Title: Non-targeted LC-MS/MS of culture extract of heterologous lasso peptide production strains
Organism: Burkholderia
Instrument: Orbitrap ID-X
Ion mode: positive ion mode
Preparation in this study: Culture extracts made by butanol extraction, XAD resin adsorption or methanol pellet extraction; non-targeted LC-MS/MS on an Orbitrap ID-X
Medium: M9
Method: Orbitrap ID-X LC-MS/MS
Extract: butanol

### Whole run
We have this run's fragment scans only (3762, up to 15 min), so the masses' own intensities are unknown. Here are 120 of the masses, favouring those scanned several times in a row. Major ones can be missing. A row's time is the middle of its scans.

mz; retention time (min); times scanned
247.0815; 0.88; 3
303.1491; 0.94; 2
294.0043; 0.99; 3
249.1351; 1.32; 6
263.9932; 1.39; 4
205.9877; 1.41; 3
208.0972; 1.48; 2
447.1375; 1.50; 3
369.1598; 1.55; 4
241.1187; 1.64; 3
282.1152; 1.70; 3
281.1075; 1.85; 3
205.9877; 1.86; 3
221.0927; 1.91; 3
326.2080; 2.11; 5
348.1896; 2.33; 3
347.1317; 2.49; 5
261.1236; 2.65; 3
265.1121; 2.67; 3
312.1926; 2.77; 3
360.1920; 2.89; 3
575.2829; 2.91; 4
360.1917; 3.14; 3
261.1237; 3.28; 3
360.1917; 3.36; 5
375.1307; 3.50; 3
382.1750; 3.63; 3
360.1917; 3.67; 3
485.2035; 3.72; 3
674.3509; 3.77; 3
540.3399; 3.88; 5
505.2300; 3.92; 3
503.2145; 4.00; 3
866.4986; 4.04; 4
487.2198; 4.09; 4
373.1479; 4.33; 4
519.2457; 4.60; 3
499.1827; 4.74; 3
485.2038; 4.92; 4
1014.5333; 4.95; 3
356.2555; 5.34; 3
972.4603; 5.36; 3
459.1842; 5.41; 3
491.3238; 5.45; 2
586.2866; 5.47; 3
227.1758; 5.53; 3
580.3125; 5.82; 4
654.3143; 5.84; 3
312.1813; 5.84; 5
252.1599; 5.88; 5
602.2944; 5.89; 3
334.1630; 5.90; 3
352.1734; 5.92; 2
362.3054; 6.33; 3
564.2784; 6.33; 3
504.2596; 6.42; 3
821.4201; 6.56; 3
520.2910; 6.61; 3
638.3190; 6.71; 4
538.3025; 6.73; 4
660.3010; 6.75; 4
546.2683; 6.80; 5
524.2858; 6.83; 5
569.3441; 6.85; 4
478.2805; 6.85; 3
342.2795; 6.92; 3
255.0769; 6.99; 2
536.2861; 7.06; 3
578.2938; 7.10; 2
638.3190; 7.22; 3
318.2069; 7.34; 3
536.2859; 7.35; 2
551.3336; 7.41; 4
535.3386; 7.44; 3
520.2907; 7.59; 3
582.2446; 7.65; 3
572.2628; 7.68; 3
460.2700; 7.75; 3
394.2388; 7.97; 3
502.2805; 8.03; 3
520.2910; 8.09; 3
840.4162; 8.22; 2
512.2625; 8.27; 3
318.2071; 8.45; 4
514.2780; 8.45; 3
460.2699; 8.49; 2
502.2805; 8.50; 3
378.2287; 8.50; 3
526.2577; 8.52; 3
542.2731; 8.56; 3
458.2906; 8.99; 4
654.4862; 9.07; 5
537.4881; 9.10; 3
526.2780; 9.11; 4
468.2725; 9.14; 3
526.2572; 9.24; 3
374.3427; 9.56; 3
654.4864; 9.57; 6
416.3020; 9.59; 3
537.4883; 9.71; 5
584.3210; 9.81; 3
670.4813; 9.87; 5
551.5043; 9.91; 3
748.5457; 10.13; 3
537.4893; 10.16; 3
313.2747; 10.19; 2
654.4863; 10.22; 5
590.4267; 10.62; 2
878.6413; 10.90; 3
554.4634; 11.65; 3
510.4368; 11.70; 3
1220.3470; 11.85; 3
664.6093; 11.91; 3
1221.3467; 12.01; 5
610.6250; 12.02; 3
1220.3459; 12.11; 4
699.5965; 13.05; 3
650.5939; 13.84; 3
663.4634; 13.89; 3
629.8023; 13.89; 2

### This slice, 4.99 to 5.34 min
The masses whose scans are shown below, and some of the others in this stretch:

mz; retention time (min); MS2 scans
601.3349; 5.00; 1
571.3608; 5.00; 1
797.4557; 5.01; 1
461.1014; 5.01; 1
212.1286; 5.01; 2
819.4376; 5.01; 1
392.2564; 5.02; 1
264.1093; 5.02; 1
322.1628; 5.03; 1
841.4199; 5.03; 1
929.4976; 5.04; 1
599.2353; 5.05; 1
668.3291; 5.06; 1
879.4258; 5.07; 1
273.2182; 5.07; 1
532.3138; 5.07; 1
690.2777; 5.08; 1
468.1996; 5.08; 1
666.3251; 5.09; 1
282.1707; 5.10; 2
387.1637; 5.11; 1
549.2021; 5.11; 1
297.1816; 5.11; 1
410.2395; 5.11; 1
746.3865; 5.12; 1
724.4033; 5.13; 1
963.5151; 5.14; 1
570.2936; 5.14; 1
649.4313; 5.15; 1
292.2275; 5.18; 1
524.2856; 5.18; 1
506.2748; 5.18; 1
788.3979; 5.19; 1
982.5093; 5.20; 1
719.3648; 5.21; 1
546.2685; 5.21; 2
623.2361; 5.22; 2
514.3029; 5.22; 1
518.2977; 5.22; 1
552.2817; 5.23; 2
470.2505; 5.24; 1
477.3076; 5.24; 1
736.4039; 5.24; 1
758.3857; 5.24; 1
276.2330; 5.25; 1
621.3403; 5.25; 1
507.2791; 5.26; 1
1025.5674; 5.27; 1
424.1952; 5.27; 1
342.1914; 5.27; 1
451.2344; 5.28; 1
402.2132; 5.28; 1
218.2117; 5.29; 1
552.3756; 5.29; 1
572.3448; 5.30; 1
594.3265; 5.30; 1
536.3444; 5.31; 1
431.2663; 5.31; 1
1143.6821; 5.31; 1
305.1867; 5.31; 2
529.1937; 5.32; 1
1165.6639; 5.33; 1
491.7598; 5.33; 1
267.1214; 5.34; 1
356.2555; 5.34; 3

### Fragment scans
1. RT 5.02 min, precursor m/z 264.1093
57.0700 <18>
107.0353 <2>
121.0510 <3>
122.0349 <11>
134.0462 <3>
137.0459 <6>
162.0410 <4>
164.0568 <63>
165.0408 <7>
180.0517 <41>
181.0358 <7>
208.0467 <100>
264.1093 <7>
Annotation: Ion C11H14N5O3+, likely [M+H]+ of C11H13N5O3; structure open. Estimated probability 1.00. Likely class: Pteridines and derivatives.
Peak assignments: 57.0700 C4H9+; 122.0349 C5H4N3O+; 137.0459 C5H5N4O+; 164.0568 C6H6N5O+; 165.0408 C6H5N4O2+ (loss of C5H9NO); 180.0517 C6H6N5O2+ (loss of C5H8O); 181.0358 C6H5N4O3+ (loss of C5H9N); 208.0467 C7H6N5O3+ (loss of C4H8); 264.1093 precursor

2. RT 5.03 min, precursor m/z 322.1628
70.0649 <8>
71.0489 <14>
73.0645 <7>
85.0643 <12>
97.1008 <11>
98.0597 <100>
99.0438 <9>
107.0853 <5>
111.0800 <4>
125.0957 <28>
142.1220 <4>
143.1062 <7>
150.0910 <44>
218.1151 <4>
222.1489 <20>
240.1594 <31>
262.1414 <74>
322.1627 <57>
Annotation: Ion formula probably C15H25NNaO5+. This ion alone may not settle the call. Estimated probability 0.85.
Peak assignments: 70.0649 C4H8N+; 71.0489 C4H7O+; 73.0645 C4H9O+; 85.0643 C5H9O+; 97.1008 C7H13+; 98.0597 C5H8NO+; 99.0438 C5H7O2+; 107.0853 C8H11+; 111.0800 C7H11O+; 125.0957 C8H13O+; 142.1220 C8H16NO+; 143.1062 C8H15O2+; 150.0910 C9H12NO+; 218.1151 C11H17NNaO2+; 222.1489 C13H20NO2+; 240.1594 C13H22NO3+ (loss of C2H3NaO2); 262.1414 C13H21NNaO3+ (loss of C2H4O2); 322.1627 precursor

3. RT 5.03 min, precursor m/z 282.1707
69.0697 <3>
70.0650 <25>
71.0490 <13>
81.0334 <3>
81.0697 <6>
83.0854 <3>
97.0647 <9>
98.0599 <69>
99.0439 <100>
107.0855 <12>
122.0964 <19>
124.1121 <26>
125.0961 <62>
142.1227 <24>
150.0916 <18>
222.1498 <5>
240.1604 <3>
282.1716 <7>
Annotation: The ion is C15H24NO4+. Estimated probability 0.98.
Peak assignments: 70.0650 C4H8N+; 71.0490 C4H7O+; 81.0697 C6H9+; 97.0647 C6H9O+; 98.0599 C5H8NO+; 99.0439 C5H7O2+; 107.0855 C8H11+; 122.0964 C8H12N+; 124.1121 C8H14N+; 125.0961 C8H13O+; 142.1227 C8H16NO+; 150.0916 C9H12NO+; 222.1498 C13H20NO2+ (loss of C2H4O2); 282.1716 precursor

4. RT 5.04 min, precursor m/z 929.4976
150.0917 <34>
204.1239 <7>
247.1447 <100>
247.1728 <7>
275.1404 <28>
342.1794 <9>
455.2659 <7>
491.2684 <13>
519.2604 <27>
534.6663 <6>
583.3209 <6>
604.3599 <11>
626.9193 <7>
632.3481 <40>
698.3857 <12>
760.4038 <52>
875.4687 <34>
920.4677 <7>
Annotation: By mass alone: 150.0917 C9H12NO+.

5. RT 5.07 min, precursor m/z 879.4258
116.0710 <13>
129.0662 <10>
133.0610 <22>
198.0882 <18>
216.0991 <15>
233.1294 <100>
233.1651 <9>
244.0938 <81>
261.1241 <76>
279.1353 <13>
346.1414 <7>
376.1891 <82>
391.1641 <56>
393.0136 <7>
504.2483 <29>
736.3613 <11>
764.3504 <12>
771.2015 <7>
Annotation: Ion C43H59N8O12+, likely [M+H]+ of C43H58N8O12; structure open. Estimated probability 0.95.
Peak assignments: 116.0710 C5H10NO2+; 129.0662 C5H9N2O2+; 133.0610 C4H9N2O3+; 198.0882 C8H12N3O3+; 216.0991 C9H10N7+; 233.1294 C13H17N2O2+; 233.1651 C14H21N2O+; 261.1241 C14H17N2O3+; 279.1353 C15H15N6+; 346.1414 C18H16N7O+; 376.1891 C20H22N7O+; 504.2483 C29H34N3O5+; 736.3613 C34H52N6O12+•; 764.3504 C39H50N5O11+

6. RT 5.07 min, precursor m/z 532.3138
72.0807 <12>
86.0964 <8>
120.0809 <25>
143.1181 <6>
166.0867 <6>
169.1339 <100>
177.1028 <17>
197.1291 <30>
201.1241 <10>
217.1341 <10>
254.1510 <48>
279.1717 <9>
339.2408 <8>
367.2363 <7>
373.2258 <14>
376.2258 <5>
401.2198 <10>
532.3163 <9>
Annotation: Ion C27H42N5O6+, likely [M+H]+ of C27H41N5O6; structure open. Estimated probability 1.00. Likely class: Polypeptides.
Peak assignments: 72.0807 C4H10N+; 86.0964 C5H12N+; 120.0809 C8H10N+; 143.1181 C7H15N2O+; 166.0867 C9H12NO2+; 169.1339 C9H17N2O+; 177.1028 C10H13N2O+; 197.1291 C10H17N2O2+; 201.1241 C9H17N2O3+; 217.1341 C13H17N2O+; 254.1510 C14H22O4+•; 373.2258 C22H31NO4+•; 376.2258 C25H30NO2+; 532.3163 precursor

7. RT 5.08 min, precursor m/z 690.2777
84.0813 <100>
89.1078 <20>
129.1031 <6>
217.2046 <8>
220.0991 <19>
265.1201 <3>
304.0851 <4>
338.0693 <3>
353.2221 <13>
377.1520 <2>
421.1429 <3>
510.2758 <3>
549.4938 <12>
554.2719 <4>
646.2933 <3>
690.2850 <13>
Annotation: By mass alone: 89.1078 C4H13N2+, 84.0813 C5H10N+.

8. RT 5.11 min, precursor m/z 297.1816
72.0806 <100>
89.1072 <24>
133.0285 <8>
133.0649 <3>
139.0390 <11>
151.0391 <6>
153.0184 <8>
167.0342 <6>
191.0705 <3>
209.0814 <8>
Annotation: Ion C15H25N2O4+, likely [M+H]+ of C15H24N2O4; structure open. Estimated probability 0.83.
Peak assignments: 72.0806 C4H10N+; 89.1072 C4H13N2+; 133.0285 C8H5O2+; 139.0390 C7H7O3+; 151.0391 C8H7O3+; 153.0184 C7H5O4+; 167.0342 C8H7O4+; 209.0814 C11H13O4+ (loss of C4H12N2)

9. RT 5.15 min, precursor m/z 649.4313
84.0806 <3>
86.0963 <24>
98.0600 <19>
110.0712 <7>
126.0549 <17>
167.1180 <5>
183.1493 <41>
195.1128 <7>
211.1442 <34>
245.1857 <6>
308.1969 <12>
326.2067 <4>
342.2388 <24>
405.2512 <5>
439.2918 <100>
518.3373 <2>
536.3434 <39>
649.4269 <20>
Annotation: Ion C33H57N6O7+, likely [M+H]+ of C33H56N6O7; structure open. Estimated probability 0.98.
Peak assignments: 86.0963 C5H12N+; 98.0600 C5H8NO+; 110.0712 C5H8N3+; 126.0549 C6H8NO2+; 167.1180 C9H15N2O+; 183.1493 C10H19N2O+; 195.1128 C10H15N2O2+; 211.1442 C11H19N2O2+; 245.1857 C12H25N2O3+; 308.1969 C16H26N3O3+; 326.2067 C16H28N3O4+; 342.2388 C17H32N3O4+; 439.2918 C22H39N4O5+; 536.3434 C27H46N5O6+; 649.4269 precursor

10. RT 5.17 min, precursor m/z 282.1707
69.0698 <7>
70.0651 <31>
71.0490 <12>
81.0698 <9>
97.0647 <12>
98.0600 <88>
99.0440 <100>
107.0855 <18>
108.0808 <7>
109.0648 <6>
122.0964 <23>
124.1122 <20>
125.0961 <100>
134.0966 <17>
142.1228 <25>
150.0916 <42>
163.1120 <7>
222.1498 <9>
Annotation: The ion is C15H24NO4+. Estimated probability 0.98.
Peak assignments: 69.0698 C5H9+; 70.0651 C4H8N+; 71.0490 C4H7O+; 81.0698 C6H9+; 97.0647 C6H9O+; 98.0600 C5H8NO+; 99.0440 C5H7O2+; 107.0855 C8H11+; 108.0808 C7H10N+; 109.0648 C7H9O+; 122.0964 C8H12N+; 124.1122 C8H14N+; 125.0961 C8H13O+; 134.0966 C9H12N+; 142.1228 C8H16NO+; 150.0916 C9H12NO+; 163.1120 C11H15O+; 222.1498 C13H20NO2+ (loss of C2H4O2)

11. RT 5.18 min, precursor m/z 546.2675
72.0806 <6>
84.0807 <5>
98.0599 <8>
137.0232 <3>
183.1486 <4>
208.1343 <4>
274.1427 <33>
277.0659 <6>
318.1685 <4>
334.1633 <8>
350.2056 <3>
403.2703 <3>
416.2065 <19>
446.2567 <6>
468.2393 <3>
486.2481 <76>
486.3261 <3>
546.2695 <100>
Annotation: Ion C27H41NNaO9+, likely [M+Na]+ of C27H41NO9; structure open. Estimated probability 0.98. Likely class: Fatty Acyls.
Peak assignments: 72.0806 C4H10N+; 84.0807 C5H10N+; 98.0599 C5H8NO+; 318.1685 C16H25NNaO4+; 334.1633 C16H25NNaO5+; 416.2065 C23H30NO6+; 468.2393 C27H34NO6+; 546.2695 precursor

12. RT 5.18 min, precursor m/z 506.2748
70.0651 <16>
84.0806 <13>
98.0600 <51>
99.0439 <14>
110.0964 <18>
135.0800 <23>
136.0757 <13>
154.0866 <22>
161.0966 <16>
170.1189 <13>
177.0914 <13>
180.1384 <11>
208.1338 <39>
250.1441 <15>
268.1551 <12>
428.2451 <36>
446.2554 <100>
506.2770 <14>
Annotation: Ion C27H40NO8+, likely [M+H]+ of C27H39NO8; structure open. Estimated probability 0.79. Likely class: Fatty Acyls.
Peak assignments: 70.0651 C4H8N+; 84.0806 C5H10N+; 98.0600 C5H8NO+; 99.0439 C5H7O2+; 110.0964 C7H12N+; 135.0800 C9H11O+; 136.0757 C8H10NO+; 154.0866 C8H12NO2+; 161.0966 C11H13O+; 177.0914 C11H13O2+; 180.1384 C11H18NO+; 208.1338 C12H18NO2+; 250.1441 C14H20NO3+; 268.1551 C14H22NO4+; 446.2554 C25H36NO6+ (loss of C2H4O2); 506.2770 precursor

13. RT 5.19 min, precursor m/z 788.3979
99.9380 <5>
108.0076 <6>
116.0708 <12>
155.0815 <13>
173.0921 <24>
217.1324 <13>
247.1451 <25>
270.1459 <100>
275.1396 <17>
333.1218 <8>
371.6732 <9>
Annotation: By mass alone: 173.0921 C7H13N2O3+, 155.0815 C7H11N2O2+, 116.0708 C5H10NO2+.

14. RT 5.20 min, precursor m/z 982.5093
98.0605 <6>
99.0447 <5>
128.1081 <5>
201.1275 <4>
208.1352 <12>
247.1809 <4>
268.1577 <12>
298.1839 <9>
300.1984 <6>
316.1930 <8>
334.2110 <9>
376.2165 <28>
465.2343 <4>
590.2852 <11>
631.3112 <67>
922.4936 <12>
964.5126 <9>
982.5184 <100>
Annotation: By mass alone: 99.0447 C5H7O2+, 98.0605 C5H8NO+.

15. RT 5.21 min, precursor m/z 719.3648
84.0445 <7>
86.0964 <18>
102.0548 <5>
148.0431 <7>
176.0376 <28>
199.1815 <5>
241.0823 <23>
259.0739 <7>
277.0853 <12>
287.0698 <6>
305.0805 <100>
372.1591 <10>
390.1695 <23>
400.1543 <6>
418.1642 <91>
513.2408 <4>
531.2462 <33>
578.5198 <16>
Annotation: By mass alone: 102.0548 C4H8NO2+, 86.0964 C5H12N+, 84.0445 C4H6NO+.

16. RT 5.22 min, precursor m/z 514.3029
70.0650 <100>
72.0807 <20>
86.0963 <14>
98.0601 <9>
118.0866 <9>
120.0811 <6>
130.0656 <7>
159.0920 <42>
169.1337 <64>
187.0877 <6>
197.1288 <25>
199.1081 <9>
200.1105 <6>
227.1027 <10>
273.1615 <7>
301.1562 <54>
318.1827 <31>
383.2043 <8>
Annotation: Ion C27H40N5O5+, likely [M+H]+ of C27H39N5O5; structure open. Estimated probability 0.99.
Peak assignments: 70.0650 C4H8N+; 72.0807 C4H10N+; 86.0963 C5H12N+; 98.0601 C5H8NO+; 118.0866 C5H12NO2+; 120.0811 C8H10N+; 130.0656 C9H8N+; 159.0920 C10H11N2+; 169.1337 C9H17N2O+; 197.1288 C10H17N2O2+; 199.1081 C9H15N2O3+; 227.1027 C10H15N2O4+

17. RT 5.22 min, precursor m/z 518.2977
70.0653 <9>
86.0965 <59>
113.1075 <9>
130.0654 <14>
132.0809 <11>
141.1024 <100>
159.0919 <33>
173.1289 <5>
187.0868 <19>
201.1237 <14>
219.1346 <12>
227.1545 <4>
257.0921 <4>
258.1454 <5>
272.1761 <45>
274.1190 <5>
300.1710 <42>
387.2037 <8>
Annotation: Ion C26H40N5O6+, likely [M+H]+ of C26H39N5O6; structure open. Estimated probability 1.00.
Peak assignments: 70.0653 C4H8N+; 86.0965 C5H12N+; 113.1075 C6H13N2+; 130.0654 C9H8N+; 132.0809 C9H10N+; 141.1024 C7H13N2O+; 159.0919 C10H11N2+; 173.1289 C8H17N2O2+; 187.0868 C11H11N2O+; 201.1237 C9H17N2O3+; 219.1346 C9H19N2O4+; 227.1545 C15H19N2+; 258.1454 C11H20N3O4+; 272.1761 C16H22N3O+; 274.1190 C14H16N3O3+; 300.1710 C17H22N3O2+; 387.2037 C20H27N4O4+

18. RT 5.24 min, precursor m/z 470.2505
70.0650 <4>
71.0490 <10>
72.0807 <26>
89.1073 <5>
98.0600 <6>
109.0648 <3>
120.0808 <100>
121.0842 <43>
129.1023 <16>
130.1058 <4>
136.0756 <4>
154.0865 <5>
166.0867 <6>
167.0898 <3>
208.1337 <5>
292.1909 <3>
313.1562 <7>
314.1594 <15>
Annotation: Formula candidates: C22H36N3O8+ 0.36. By mass alone: 166.0867 C9H12NO2+, 154.0865 C8H12NO2+, 129.1023 C6H13N2O+, 120.0808 C8H10N+, 98.0600 C5H8NO+, 89.1073 C4H13N2+, 72.0807 C4H10N+, 71.0490 C4H7O+.

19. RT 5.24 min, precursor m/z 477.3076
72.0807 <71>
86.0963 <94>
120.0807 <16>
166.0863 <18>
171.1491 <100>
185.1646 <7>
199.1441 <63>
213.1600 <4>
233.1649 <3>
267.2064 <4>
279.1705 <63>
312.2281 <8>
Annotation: Ion C25H41N4O5+, likely [M+H]+ of C25H40N4O5; structure open. Estimated probability 1.00.
Peak assignments: 72.0807 C4H10N+; 86.0963 C5H12N+; 120.0807 C8H10N+; 166.0863 C9H12NO2+; 171.1491 C9H19N2O+; 185.1646 C10H21N2O+; 199.1441 C10H19N2O2+; 279.1705 C15H23N2O3+; 312.2281 C16H30N3O3+
Possible structures for C25H40N4O5 [M+H]+ (probability): CC(C)CC(NC(=O)C(NC(=O)C(N)C(C)C)C(C)C)C(=O)NC(Cc1ccccc1)C(=O)O (in silico), p=17%; none of these, p=83%

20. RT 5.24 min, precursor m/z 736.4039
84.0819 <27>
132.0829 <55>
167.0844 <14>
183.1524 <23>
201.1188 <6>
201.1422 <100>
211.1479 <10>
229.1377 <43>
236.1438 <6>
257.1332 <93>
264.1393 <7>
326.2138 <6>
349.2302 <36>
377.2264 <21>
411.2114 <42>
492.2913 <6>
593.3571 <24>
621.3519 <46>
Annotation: Ion formula probably C36H55N7NaO8+. This ion alone may not settle the call. Estimated probability 0.61.
Peak assignments: 211.1479 C16H19+; 229.1377 C6H18N6NaO2+; 236.1438 C17H18N+; 326.2138 C10H28N7O5+

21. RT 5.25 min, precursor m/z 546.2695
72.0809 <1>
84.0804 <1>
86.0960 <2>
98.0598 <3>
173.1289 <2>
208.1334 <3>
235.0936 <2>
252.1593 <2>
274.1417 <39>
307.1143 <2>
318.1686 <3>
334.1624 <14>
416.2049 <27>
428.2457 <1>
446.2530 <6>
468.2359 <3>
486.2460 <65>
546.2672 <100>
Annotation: Ion C27H41NNaO9+, likely [M+Na]+ of C27H41NO9; structure open. Estimated probability 1.00.
Peak assignments: 98.0598 C5H8NO+; 208.1334 C12H18NO2+; 274.1417 C14H21NNaO3+; 334.1624 C16H25NNaO5+; 416.2049 C21H31NNaO6+; 468.2359 C25H35NNaO6+ (loss of C2H6O3); 486.2460 C25H37NNaO7+ (loss of C2H4O2); 546.2672 precursor

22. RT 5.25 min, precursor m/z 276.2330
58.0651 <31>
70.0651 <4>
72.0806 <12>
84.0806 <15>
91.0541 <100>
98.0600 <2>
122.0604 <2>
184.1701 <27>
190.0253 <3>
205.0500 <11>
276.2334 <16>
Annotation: The ion is C18H30NO+. Estimated probability 0.99. Likely class: Benzene and substituted derivatives.
Peak assignments: 58.0651 C3H8N+; 72.0806 C4H10N+; 84.0806 C5H10N+; 91.0541 C7H7+; 184.1701 C11H22NO+ (loss of C7H8); 276.2334 precursor

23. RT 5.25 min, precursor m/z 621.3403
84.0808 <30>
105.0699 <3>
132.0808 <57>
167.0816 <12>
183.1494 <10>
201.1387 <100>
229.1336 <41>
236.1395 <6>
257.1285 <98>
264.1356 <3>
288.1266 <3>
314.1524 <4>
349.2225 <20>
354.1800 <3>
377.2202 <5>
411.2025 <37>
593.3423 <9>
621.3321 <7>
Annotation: Ion C33H45N6O6+, likely [M+H]+ of C33H44N6O6; structure open. Estimated probability 0.98.
Peak assignments: 84.0808 C5H10N+; 132.0808 C9H10N+; 167.0816 C8H11N2O2+; 183.1494 C10H19N2O+; 201.1387 C13H17N2+; 229.1336 C14H17N2O+; 236.1395 C12H18N3O2+; 257.1285 C15H17N2O2+; 349.2225 C18H29N4O3+; 411.2025 C22H27N4O4+

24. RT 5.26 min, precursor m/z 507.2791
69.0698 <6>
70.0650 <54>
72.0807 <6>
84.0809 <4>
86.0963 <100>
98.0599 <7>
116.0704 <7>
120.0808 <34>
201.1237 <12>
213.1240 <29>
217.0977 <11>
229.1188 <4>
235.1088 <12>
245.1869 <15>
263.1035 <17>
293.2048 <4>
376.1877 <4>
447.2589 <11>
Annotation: The ion is C27H40NO8+. The selected precursor is its M+1 isotope peak. Estimated probability 0.92.

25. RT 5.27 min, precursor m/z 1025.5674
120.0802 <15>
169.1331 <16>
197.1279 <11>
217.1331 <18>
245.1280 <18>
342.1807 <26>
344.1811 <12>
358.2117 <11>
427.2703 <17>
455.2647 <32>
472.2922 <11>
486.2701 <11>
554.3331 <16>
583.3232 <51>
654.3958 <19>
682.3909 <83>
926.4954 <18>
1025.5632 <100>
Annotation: Ion formula probably C50H77N10O13+. Estimated probability 0.51.
Peak assignments: 120.0802 C8H10N+; 169.1331 C9H17N2O+; 197.1279 C10H17N2O2+; 217.1331 C13H17N2O+; 245.1280 C14H17N2O2+; 342.1807 C19H24N3O3+; 344.1811 C15H26N3O6+; 358.2117 C20H28N3O3+; 926.4954 C45H68N9O12+ (loss of C5H9NO); 1025.5632 precursor

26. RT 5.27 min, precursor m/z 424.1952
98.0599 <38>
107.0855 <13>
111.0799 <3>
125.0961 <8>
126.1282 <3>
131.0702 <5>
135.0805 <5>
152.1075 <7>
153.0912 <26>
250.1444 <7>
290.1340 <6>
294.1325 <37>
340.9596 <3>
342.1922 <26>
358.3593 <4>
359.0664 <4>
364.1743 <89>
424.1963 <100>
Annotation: The ion is C19H31NNaO8+. This ion alone may not settle the call. Estimated probability 0.95.
Peak assignments: 98.0599 C5H8NO+; 107.0855 C8H11+; 125.0961 C8H13O+; 131.0702 C6H11O3+; 135.0805 C9H11O+; 152.1075 C9H14NO+; 153.0912 C9H13O2+; 250.1444 C14H20NO3+; 294.1325 C15H20NO5+; 342.1922 C17H28NO6+ (loss of C2H3NaO2); 424.1963 precursor

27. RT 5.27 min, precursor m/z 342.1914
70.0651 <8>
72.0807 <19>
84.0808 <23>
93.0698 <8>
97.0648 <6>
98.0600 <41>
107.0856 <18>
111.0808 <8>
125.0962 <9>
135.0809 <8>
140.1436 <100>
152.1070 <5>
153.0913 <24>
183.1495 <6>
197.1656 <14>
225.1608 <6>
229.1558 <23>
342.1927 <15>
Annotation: The ion is C17H28NO6+. Estimated probability 0.96.
Peak assignments: 70.0651 C4H8N+; 72.0807 C4H10N+; 84.0808 C5H10N+; 93.0698 C7H9+; 97.0648 C6H9O+; 98.0600 C5H8NO+; 107.0856 C8H11+; 111.0808 C7H11O+; 125.0962 C8H13O+; 135.0809 C9H11O+; 140.1436 C9H18N+; 152.1070 C9H14NO+; 153.0913 C9H13O2+; 342.1927 precursor

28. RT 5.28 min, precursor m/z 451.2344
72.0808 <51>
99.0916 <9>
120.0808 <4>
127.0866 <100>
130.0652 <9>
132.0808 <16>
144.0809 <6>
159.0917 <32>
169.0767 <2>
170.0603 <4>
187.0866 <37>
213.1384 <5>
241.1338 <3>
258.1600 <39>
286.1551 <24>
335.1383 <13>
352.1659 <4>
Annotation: Tentatively CC(C)C(N)C(=O)NC(Cc1c[nH]c2ccccc12)C(=O)NC(Cc1ccccc1)C(=O)O or a related isomer (C25H30N4O4, [M+H]+). Estimated probability 0.67. Likely class: Polypeptides.
Peak assignments: 72.0808 C4H10N+; 99.0916 C5H11N2+; 120.0808 C8H10N+; 127.0866 C6H11N2O+; 130.0652 C9H8N+; 132.0808 C9H10N+; 144.0809 C10H10N+; 159.0917 C10H11N2+; 170.0603 C11H8NO+; 187.0866 C11H11N2O+; 213.1384 C14H17N2+; 258.1600 C15H20N3O+; 286.1551 C16H20N3O2+; 335.1383 C20H19N2O3+; 352.1659 C20H22N3O3+ (loss of C5H9NO)

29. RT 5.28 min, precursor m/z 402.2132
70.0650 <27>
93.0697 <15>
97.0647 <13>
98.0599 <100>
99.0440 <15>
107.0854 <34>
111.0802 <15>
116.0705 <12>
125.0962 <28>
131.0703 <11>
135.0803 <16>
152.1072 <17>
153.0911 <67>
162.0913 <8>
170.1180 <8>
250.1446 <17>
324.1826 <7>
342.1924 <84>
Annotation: Ion C19H32NO8+, likely [M+H]+ of C19H31NO8; structure open. Estimated probability 0.71.
Peak assignments: 70.0650 C4H8N+; 93.0697 C7H9+; 97.0647 C6H9O+; 98.0599 C5H8NO+; 99.0440 C5H7O2+; 107.0854 C8H11+; 111.0802 C7H11O+; 116.0705 C5H10NO2+; 125.0962 C8H13O+; 131.0703 C6H11O3+; 135.0803 C9H11O+; 152.1072 C9H14NO+; 153.0911 C9H13O2+; 162.0913 C10H12NO+; 170.1180 C9H16NO2+; 250.1446 C14H20NO3+; 342.1924 C17H28NO6+ (loss of C2H4O2)

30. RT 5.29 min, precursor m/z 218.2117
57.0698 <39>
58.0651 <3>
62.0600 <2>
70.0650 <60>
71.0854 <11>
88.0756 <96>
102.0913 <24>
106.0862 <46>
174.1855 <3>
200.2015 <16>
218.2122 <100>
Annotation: Tentatively 2-[2-hydroxyethyl(octyl)amino]ethanol, CCCCCCCCN(CCO)CCO (C12H27NO2, [M+H]+). Estimated probability 0.60.
Peak assignments: 57.0698 C4H9+; 70.0650 C4H8N+; 71.0854 C5H11+; 88.0756 C4H10NO+; 102.0913 C5H12NO+; 106.0862 C4H12NO2+; 200.2015 C12H26NO+ (loss of H2O); 218.2122 precursor
Possible structures (probability): 2-[2-hydroxyethyl(octyl)amino]ethanol, CCCCCCCCN(CCO)CCO as [M+H]+, p=60%; Dodecanoic acid, CCCCCCCCCCCC(=O)O as [M+NH4]+, p=7%; none of these, p=33%

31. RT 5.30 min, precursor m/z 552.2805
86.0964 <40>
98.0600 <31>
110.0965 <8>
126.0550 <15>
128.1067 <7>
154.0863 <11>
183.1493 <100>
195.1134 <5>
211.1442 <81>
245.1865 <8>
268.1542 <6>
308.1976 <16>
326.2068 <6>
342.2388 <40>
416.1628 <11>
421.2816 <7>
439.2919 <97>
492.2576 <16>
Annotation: Ion C28H42NO10+, likely [M+H]+ of C28H41NO10; structure open.

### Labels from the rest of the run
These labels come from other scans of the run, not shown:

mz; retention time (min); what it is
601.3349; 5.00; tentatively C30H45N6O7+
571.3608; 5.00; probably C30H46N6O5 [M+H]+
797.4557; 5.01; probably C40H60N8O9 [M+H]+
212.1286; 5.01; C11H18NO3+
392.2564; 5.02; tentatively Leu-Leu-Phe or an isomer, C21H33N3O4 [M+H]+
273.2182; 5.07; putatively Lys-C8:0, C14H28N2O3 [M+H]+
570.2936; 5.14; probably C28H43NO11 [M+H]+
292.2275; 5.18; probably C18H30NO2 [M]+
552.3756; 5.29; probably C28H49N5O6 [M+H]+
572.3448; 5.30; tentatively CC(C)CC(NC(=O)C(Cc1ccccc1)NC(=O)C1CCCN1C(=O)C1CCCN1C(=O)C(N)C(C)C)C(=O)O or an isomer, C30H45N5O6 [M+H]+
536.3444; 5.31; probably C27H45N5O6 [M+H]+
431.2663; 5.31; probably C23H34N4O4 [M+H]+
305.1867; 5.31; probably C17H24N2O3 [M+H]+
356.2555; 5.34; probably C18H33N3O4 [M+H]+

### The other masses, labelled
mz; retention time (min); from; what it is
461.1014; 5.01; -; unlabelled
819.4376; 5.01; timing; probably [M+Na]+ of the molecule that gives 797.4557 (C40H60N8O9)
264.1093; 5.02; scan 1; probably C11H13N5O3 [M+H]+
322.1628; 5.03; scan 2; tentatively C15H25NNaO5+
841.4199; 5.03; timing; probably [M+2Na-H]+ of the molecule that gives 797.4557 (C40H60N8O9)
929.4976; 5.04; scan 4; unlabelled
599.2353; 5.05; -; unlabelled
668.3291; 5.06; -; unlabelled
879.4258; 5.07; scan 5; probably C43H58N8O12 [M+H]+
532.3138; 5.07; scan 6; probably C27H41N5O6 [M+H]+
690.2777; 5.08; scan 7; unlabelled
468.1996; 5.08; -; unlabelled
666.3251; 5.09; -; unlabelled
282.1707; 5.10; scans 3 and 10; C15H24NO4+
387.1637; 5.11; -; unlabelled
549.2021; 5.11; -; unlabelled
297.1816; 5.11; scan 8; probably C15H24N2O4 [M+H]+
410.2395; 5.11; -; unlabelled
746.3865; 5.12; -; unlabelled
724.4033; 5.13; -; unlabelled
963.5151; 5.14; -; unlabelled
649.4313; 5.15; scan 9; probably C33H56N6O7 [M+H]+
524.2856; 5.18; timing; probably [M+H]+ of the molecule that gives 546.2685 (C27H41NO9)
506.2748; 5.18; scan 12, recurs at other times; probably C27H39NO8 [M+H]+ (perhaps background, or a peak's tail)
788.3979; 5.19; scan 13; unlabelled
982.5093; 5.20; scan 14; unlabelled
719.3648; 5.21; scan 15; unlabelled
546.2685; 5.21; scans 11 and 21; probably C27H41NO9 [M+Na]+
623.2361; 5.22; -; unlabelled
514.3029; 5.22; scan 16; probably C27H39N5O5 [M+H]+
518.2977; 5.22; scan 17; probably C26H39N5O6 [M+H]+
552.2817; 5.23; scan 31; probably C28H41NO10 [M+H]+
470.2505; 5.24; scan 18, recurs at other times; unlabelled (perhaps background, or a peak's tail)
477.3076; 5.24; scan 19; probably C25H40N4O5 [M+H]+
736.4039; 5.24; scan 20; tentatively C36H55N7NaO8+
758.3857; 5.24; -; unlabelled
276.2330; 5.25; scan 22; C18H30NO+
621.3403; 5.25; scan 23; probably C33H44N6O6 [M+H]+
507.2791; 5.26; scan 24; perhaps an isotope peak of C27H40NO8+
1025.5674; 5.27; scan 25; tentatively C50H77N10O13+
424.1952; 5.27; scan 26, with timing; probably [M+Na]+ of the molecule that gives 402.2132 (C19H31NO8)
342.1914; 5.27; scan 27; C17H28NO6+
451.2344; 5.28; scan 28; tentatively CC(C)C(N)C(=O)NC(Cc1c[nH]c2ccccc12)C(=O)NC(Cc1ccccc1)C(=O)O or an isomer, C25H30N4O4 [M+H]+
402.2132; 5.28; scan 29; probably C19H31NO8 [M+H]+
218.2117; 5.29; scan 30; tentatively 2-[2-hydroxyethyl(octyl)amino]ethanol, C12H27NO2 [M+H]+, usually a lab contaminant
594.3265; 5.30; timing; probably [M+Na]+ of the molecule that gives 572.3448 (C30H45N5O6)
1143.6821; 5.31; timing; probably [2M+H]+ of the molecule that gives 572.3448 (C30H45N5O6)
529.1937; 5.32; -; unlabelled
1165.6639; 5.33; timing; probably [2M+Na]+ of the molecule that gives 572.3448 (C30H45N5O6)
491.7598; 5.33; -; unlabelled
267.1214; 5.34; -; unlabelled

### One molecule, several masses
- At 5.01 min, 3 masses probably come from one molecule, C40H60N8O9: 797.4557 [M+H]+, 819.4376 [M+Na]+ and 841.4199 [M+2Na-H]+.
- At 5.21 min, 2 masses probably come from one molecule, C27H41NO9: 546.2685 [M+Na]+ and 524.2856 [M+H]+.
- At 5.28 min, 2 masses probably come from one molecule, C19H31NO8: 402.2132 [M+H]+ and 424.1952 [M+Na]+.
- At 5.30 min, 4 masses probably come from one molecule, tentatively CC(C)CC(NC(=O)C(Cc1ccccc1)NC(=O)C1CCCN1C(=O)C1CCCN1C(=O)C(N)C(C)C)C(=O)O or an isomer (C30H45N5O6): 572.3448 [M+H]+, 594.3265 [M+Na]+, 1143.6821 [2M+H]+ and 1165.6639 [2M+Na]+.